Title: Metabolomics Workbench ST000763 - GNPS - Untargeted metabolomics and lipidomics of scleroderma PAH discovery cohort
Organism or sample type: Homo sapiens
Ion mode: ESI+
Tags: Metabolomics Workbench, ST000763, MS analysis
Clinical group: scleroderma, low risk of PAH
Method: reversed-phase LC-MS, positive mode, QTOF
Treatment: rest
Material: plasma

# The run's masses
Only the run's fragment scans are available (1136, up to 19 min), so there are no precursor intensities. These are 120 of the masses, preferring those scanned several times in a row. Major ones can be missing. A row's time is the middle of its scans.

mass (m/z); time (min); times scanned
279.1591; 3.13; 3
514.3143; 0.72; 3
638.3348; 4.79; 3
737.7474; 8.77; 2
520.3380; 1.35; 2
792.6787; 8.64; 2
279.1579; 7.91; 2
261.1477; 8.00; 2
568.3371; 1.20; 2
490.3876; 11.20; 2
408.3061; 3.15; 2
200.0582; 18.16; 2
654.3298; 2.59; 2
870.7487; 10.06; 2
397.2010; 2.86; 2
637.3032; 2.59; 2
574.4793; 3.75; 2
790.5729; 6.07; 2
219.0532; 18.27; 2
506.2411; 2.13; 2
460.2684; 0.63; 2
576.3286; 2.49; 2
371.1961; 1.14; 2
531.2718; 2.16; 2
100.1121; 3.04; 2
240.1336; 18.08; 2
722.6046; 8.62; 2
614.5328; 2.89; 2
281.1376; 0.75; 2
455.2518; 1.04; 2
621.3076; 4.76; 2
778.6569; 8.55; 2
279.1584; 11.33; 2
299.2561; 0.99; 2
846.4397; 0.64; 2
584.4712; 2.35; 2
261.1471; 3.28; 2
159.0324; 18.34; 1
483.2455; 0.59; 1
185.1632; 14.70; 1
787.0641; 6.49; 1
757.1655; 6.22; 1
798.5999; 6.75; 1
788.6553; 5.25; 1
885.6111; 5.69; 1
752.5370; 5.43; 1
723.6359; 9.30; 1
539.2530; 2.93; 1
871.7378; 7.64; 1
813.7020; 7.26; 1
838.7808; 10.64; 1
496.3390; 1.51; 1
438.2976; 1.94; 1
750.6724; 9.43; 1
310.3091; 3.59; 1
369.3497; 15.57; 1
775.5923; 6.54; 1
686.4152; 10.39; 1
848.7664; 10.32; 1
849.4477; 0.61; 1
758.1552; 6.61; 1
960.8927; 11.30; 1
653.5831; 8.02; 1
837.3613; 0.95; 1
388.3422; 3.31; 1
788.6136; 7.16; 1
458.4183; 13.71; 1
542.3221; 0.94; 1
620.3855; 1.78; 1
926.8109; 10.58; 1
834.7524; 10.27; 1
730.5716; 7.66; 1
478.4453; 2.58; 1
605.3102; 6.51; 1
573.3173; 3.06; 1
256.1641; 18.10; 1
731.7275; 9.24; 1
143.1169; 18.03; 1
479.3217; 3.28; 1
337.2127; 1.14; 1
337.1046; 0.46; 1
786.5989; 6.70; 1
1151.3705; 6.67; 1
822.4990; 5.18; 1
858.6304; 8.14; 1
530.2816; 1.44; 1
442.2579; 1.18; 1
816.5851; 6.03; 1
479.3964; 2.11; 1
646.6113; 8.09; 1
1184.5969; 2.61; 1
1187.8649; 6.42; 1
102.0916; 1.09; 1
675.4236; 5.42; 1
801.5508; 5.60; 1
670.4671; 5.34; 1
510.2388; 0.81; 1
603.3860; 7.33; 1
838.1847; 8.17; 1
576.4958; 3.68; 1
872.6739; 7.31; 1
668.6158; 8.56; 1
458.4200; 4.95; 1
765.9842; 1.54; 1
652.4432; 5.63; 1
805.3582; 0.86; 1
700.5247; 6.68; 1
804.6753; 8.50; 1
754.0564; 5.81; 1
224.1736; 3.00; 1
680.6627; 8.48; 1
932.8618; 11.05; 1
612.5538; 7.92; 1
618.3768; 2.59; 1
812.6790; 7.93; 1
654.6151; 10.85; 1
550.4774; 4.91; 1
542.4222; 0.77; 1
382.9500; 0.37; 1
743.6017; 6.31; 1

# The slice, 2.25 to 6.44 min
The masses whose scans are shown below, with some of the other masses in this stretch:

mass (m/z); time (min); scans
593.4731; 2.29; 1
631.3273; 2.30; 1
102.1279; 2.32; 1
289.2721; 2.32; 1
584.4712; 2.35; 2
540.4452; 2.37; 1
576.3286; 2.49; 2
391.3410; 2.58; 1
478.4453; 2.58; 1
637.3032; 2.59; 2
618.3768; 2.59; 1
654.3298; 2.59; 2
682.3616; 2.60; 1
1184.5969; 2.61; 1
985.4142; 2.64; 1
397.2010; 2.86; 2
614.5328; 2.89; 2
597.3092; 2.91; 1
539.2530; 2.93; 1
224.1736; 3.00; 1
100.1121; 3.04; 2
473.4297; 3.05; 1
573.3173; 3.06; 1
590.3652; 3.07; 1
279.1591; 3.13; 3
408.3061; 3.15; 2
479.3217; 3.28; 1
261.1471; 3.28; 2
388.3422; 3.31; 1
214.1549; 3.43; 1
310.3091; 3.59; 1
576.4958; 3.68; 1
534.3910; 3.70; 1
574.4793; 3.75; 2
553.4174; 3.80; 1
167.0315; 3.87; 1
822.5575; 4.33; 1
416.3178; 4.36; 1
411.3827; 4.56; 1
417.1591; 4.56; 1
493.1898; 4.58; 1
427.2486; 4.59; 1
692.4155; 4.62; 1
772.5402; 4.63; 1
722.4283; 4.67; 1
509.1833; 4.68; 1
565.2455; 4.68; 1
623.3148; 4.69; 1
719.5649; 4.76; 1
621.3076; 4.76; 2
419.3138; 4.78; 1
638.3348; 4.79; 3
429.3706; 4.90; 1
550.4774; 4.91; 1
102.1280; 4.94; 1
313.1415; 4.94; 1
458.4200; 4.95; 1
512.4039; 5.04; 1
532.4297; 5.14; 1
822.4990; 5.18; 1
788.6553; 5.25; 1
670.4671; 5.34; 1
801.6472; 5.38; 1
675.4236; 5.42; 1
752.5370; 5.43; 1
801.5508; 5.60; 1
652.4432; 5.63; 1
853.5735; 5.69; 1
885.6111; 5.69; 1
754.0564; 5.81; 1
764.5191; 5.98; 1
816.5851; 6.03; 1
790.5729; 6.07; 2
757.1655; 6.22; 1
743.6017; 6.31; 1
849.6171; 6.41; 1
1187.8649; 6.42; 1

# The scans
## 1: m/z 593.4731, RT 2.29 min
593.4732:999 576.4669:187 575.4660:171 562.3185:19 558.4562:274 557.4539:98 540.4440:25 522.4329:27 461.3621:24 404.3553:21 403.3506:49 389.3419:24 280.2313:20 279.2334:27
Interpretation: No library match. No confident formula. Neutral losses: H2O to 575.4660, 2 H2O to 557.4539.

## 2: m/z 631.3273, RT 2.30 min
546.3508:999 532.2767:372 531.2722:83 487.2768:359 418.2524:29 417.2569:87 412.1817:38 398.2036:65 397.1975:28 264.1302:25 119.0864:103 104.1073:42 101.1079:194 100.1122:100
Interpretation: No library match. No confident formula. Low-mass fragments fit 119.0864 C9H11+, 101.1079 C5H13N2+, 100.1122 C6H14N+.

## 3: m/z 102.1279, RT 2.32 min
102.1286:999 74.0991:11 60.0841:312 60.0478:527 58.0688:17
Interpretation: Tentative composition C6H16N+.

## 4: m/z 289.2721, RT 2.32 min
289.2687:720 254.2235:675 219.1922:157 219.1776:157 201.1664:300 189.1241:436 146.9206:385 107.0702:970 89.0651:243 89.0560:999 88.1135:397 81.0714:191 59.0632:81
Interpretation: Tentative composition C17H37O3+. This scan alone may not settle the call.

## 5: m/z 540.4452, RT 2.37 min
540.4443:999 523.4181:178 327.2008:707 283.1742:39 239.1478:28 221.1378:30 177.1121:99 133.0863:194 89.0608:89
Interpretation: Ion C28H62NO8+, likely [M+NH4]+ of C28H58O8; structure open. Estimated probability 0.87.
Assigned peaks:
- 540.4443: C28H62NO8+ precursor
- 523.4181: C28H59O8+ (loss of NH3)
- 327.2008: C14H31O8+
- 283.1742: C12H27O7+
Chance of each structure for C28H58O8 [M+NH4]+:
- CCCCCCCCCCCCCCOCCOCCOCCOCCOCCOCCOCCO (26%)
- CCCCCCCCCCCCC(C)OCCOCCOCCOCCOCCOCCOCCO (in silico) (6%)
- something else (68%)

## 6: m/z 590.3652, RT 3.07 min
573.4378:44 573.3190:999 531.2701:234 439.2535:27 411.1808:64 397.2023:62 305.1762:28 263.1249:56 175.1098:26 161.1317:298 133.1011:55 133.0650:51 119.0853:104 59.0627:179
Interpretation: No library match. No confident formula. Low-mass fragments fit 133.1011 C10H13+, 119.0853 C9H11+.

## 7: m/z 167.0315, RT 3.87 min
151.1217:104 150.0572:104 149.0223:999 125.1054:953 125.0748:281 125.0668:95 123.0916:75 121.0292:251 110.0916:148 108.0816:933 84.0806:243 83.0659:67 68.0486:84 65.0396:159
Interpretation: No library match. No confident formula. Neutral losses: H2O to 149.0223. Low-mass fragments fit 65.0396 C5H5+.

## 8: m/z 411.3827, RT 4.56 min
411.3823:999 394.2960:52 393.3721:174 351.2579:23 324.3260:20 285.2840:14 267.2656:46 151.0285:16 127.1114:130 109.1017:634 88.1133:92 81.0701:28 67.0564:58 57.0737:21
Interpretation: Tentative composition C26H51O3+. This scan alone may not settle the call. Estimated probability 0.77.
Assigned peaks:
- 411.3823: C26H51O3+ precursor
- 393.3721: C26H49O2+ (loss of H2O)
- 127.1114: C8H15O+
- 109.1017: C8H13+
- 81.0701: C6H9+

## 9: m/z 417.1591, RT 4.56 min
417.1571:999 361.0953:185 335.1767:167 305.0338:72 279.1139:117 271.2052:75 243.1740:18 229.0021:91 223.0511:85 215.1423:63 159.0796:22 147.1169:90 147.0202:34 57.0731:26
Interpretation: Ion C19H31O6P2+, likely [M+H]+ of C19H30O6P2; structure open. Estimated probability 0.87.
Assigned peaks:
- 417.1571: C19H31O6P2+ precursor
- 361.0953: C15H23O6P2+ (loss of C4H8)
- 335.1767: C19H28O3P+ (loss of H3O3P)
- 305.0338: C11H15O6P2+
- 243.1740: C17H23O+
- 229.0021: C5H11O6P2+
- 215.1423: C15H19O+
- 159.0796: C11H11O+
- 147.1169: C11H15+
- 147.0202: C5H8O3P+
Chance of each structure for C19H30O6P2 [M+H]+:
- CC(C)(C)c1ccc(OP2OCC3(COP(O)OC3)CO2)c(C(C)(C)C)c1 (49%)
- something else (51%)

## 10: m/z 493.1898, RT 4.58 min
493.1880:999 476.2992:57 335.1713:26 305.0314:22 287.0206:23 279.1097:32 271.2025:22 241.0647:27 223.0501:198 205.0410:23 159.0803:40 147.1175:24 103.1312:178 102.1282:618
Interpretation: Tentative composition C25H35O6P2+. This scan alone may not settle the call.

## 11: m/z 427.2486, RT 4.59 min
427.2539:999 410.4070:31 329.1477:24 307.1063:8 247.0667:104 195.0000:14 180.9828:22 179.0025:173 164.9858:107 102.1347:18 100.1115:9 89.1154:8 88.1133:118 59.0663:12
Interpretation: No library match. No confident formula. Low-mass fragments fit 100.1115 C6H14N+, 88.1133 C5H14N+.

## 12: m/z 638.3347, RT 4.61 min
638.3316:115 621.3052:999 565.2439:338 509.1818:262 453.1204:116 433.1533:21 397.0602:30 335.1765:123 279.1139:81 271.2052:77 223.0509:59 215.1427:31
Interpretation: Tentative composition C33H54NO7P2+.

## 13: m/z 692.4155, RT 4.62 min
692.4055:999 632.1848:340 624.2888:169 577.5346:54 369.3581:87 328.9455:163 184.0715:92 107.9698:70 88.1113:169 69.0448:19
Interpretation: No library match. No confident formula. Low-mass fragments fit 88.1113 C5H14N+, 69.0448 C3H5N2+.

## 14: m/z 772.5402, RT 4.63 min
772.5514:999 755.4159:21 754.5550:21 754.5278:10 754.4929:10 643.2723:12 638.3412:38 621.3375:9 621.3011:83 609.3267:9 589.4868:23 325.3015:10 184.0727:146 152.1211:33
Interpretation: Tentatively the lipid PC 34:3;O (C42H78NO9P, [M+H]+). This scan alone may not settle the call. Estimated probability 0.57.
Assigned peaks:
- 772.5514: C42H79NO9P+ precursor
- 184.0727: C5H15NO4P+

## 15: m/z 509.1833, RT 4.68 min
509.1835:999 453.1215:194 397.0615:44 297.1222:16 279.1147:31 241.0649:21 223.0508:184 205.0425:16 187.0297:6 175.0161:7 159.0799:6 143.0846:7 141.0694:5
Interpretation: Likely metal adduct ion. Estimated probability 0.66.

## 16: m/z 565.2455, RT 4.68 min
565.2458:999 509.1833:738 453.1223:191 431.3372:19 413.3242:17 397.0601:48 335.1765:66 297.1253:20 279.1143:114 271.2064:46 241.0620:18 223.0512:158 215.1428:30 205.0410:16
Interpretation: Tentative composition C29H43O7P2+. Estimated probability 0.58.
Assigned peaks:
- 565.2458: C29H43O7P2+ precursor
- 509.1833: C25H35O7P2+ (loss of C4H8)
- 453.1223: C21H27O7P2+
- 397.0601: C17H19O7P2+
- 279.1143: C15H20O3P+
- 271.2064: C19H27O+
- 215.1428: C15H19O+

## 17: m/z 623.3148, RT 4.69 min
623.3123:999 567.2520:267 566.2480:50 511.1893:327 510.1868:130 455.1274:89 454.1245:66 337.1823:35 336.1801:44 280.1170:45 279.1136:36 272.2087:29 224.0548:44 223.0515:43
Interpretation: Tentative composition C33H51O7P2+. The selected precursor is its M+2 isotope peak.

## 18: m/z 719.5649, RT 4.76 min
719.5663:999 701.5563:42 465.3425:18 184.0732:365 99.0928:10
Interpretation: Ion C39H80N2O7P+, likely [M+H]+ of C39H79N2O7P; structure open. Estimated probability 0.97.
Assigned peaks:
- 719.5663: C39H80N2O7P+ precursor
- 701.5563: C39H78N2O6P+ (loss of H2O)
- 465.3425: C23H50N2O5P+
- 184.0732: C5H15NO4P+

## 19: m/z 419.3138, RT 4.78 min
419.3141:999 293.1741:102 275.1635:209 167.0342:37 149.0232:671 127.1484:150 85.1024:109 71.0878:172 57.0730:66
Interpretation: Likely Diisononyl phthalate, CC(C)CCCCCCOC(=O)c1ccccc1C(=O)OCCCCCCC(C)C or a close isomer (C26H42O4, [M+H]+). Estimated probability 0.76.
Assigned peaks:
- 419.3141: C26H43O4+ precursor
- 293.1741: C17H25O4+
- 275.1635: C17H23O3+
- 167.0342: C8H7O4+
- 149.0232: C8H5O3+
- 127.1484: C9H19+
- 85.1024: C6H13+

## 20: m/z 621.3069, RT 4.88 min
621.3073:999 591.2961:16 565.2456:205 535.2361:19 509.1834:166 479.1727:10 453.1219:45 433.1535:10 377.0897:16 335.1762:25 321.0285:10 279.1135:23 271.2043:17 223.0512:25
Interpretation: Tentative composition C33H51O7P2+. Estimated probability 0.62.
Assigned peaks:
- 621.3073: C33H51O7P2+ precursor
- 565.2456: C29H43O7P2+ (loss of C4H8)
- 535.2361: C28H41O6P2+ (loss of C5H10O)
- 509.1834: C25H35O7P2+
- 479.1727: C24H33O6P2+
- 453.1219: C21H27O7P2+
- 433.1535: C19H31O7P2+
- 377.0897: C15H23O7P2+
- 321.0285: C11H15O7P2+
- 271.2043: C19H27O+
Chance of each structure for C33H50O7P2 [M+H]+:
- CC(C)(C)c1ccc(OP2OCC3(CO2)COP(=O)(Oc2ccc(C(C)(C)C)cc2C(C)(C)C)OC3)c(C(C)(C)C)c1 (39%)
- something else (61%)

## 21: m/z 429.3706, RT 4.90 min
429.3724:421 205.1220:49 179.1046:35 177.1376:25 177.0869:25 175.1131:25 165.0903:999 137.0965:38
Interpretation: Ion C29H49O2+, likely [M+H]+ of C29H48O2; structure open. Estimated probability 0.83.
Assigned peaks:
- 429.3724: C29H49O2+ precursor
- 205.1220: C13H17O2+
- 165.0903: C10H13O2+
Chance of each structure for C29H48O2 [M+H]+:
- Cc1c(C)c2c(c(C)c1O)CCC(C)(C=CCC(C)CCCC(C)CCCC(C)C)O2 (19%)
- Cc1c(C)c2c(c(C)c1O)CCC(C)(CCCC(C)CCCC(C)CCC1CC1C)O2 (5%)
- C=C(C)C(CCC(C)CCCC(C)C)CCC1(C)CCc2c(C)c(O)c(C)c(C)c2O1 (4%)
- CCCCCCCCCCCCCC=CCC1(C)CCc2c(C)c(O)c(C)c(C)c2O1 (3%)
- something else (69%)

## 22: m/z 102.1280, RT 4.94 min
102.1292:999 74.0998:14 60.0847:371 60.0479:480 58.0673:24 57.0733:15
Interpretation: Tentative composition C6H16N+.

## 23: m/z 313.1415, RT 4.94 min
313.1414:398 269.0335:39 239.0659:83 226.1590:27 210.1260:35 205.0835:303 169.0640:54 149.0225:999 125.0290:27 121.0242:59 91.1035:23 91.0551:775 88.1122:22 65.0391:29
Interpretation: Likely Benzyl butyl phthalate, CCCCOC(=O)c1ccccc1C(=O)OCc1ccccc1 or a close isomer (C19H20O4, [M+H]+). This scan alone may not settle the call. Estimated probability 0.79.
Assigned peaks:
- 313.1414: C19H21O4+ precursor
- 169.0640: C12H9O+
- 149.0225: C8H5O3+
- 91.0551: C7H7+

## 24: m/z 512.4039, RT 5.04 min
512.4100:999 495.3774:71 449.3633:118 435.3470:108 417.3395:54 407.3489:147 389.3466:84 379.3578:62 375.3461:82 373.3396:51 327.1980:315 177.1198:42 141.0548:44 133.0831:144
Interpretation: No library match. No confident formula. Neutral losses: NH3 to 495.3774.

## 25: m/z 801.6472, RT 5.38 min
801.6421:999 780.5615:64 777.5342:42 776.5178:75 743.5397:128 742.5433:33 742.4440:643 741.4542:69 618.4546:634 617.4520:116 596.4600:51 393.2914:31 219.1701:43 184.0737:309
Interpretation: Tentative composition C45H90N2O7P+. This scan alone may not settle the call.

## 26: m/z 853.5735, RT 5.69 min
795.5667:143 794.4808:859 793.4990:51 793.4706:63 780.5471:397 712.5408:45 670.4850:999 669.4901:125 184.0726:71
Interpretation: Tentative composition C51H82O8P+. This ion alone may not settle the call. Estimated probability 0.53.
Assigned peaks:
- 795.5667: C49H80O6P+ (loss of C2H2O2)
- 780.5471: C48H77O6P+•

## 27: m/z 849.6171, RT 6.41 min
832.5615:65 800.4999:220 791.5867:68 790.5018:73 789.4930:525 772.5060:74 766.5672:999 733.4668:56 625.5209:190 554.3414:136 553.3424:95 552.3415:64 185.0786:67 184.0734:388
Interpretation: Tentative composition C49H87NO8P+.

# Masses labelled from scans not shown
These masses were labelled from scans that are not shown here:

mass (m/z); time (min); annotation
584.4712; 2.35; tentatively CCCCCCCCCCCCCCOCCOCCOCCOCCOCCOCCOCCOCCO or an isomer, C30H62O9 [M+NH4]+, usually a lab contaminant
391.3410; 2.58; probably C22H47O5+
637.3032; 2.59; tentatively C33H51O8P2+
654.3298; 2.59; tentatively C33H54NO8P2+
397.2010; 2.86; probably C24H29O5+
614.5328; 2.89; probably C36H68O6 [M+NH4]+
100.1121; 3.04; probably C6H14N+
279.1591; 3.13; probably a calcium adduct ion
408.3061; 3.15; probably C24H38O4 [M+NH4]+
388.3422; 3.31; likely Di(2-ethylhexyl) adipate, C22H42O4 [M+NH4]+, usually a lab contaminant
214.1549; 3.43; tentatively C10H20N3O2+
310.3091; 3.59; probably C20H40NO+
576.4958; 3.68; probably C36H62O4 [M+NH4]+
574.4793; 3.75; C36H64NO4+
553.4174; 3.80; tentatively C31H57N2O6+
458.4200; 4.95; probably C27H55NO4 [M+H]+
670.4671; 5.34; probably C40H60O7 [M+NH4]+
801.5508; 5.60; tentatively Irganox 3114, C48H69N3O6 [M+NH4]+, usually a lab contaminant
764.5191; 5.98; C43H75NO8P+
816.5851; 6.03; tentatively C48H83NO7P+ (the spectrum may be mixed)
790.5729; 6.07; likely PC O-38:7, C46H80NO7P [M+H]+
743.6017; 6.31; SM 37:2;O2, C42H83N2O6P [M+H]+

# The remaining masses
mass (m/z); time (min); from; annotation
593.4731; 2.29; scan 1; unassigned
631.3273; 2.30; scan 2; unassigned
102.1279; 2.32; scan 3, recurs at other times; tentatively C6H16N+ (perhaps background, or a peak's tail)
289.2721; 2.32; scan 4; tentatively C17H37O3+
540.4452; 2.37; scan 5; probably C28H58O8 [M+NH4]+, in a PEG-type series, so probably a contaminant
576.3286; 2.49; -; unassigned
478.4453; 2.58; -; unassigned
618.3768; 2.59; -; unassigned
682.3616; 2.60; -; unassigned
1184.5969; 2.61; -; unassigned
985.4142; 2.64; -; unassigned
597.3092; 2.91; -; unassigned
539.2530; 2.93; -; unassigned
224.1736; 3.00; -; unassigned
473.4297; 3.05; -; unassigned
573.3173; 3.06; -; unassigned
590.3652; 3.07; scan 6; unassigned
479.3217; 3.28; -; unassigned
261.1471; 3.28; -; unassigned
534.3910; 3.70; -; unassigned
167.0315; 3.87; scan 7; unassigned
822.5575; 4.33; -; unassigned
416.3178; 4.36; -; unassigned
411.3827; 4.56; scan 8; tentatively C26H51O3+
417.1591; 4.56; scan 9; probably C19H30O6P2 [M+H]+
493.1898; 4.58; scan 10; tentatively C25H35O6P2+
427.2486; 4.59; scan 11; unassigned
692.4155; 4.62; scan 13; unassigned
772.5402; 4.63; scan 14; tentatively PC 34:3;O, C42H78NO9P [M+H]+
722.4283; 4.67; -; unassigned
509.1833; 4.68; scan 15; probably a metal adduct ion
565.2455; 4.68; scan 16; tentatively C29H43O7P2+
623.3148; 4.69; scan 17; perhaps an isotope peak of C33H51O7P2+
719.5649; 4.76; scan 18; probably C39H79N2O7P [M+H]+
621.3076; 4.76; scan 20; tentatively C33H51O7P2+
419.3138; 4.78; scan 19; likely Diisononyl phthalate or an isomer, C26H42O4 [M+H]+, usually a lab contaminant
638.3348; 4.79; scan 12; tentatively C33H54NO7P2+
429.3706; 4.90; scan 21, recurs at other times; probably C29H48O2 [M+H]+ (perhaps background, or a peak's tail)
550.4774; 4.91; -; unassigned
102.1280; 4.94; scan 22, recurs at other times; tentatively C6H16N+ (perhaps background, or a peak's tail)
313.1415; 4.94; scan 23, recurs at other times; likely Benzyl butyl phthalate or an isomer, C19H20O4 [M+H]+, usually a lab contaminant (perhaps background, or a peak's tail)
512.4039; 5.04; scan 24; unassigned
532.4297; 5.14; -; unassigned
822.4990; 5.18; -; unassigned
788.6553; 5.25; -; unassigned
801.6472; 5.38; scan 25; tentatively C45H90N2O7P+
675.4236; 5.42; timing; probably [M+Na]+ of the molecule that gives 670.4671 (C40H60O7)
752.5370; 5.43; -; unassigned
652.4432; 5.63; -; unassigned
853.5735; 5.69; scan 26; tentatively C51H82O8P+
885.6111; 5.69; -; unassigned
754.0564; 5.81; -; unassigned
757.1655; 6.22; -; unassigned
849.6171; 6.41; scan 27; perhaps an isotope peak of C49H87NO8P+
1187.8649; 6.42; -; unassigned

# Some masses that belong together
- At 5.34 min, 2 masses probably come from one molecule, C40H60O7: 670.4671 [M+NH4]+ and 675.4236 [M+Na]+.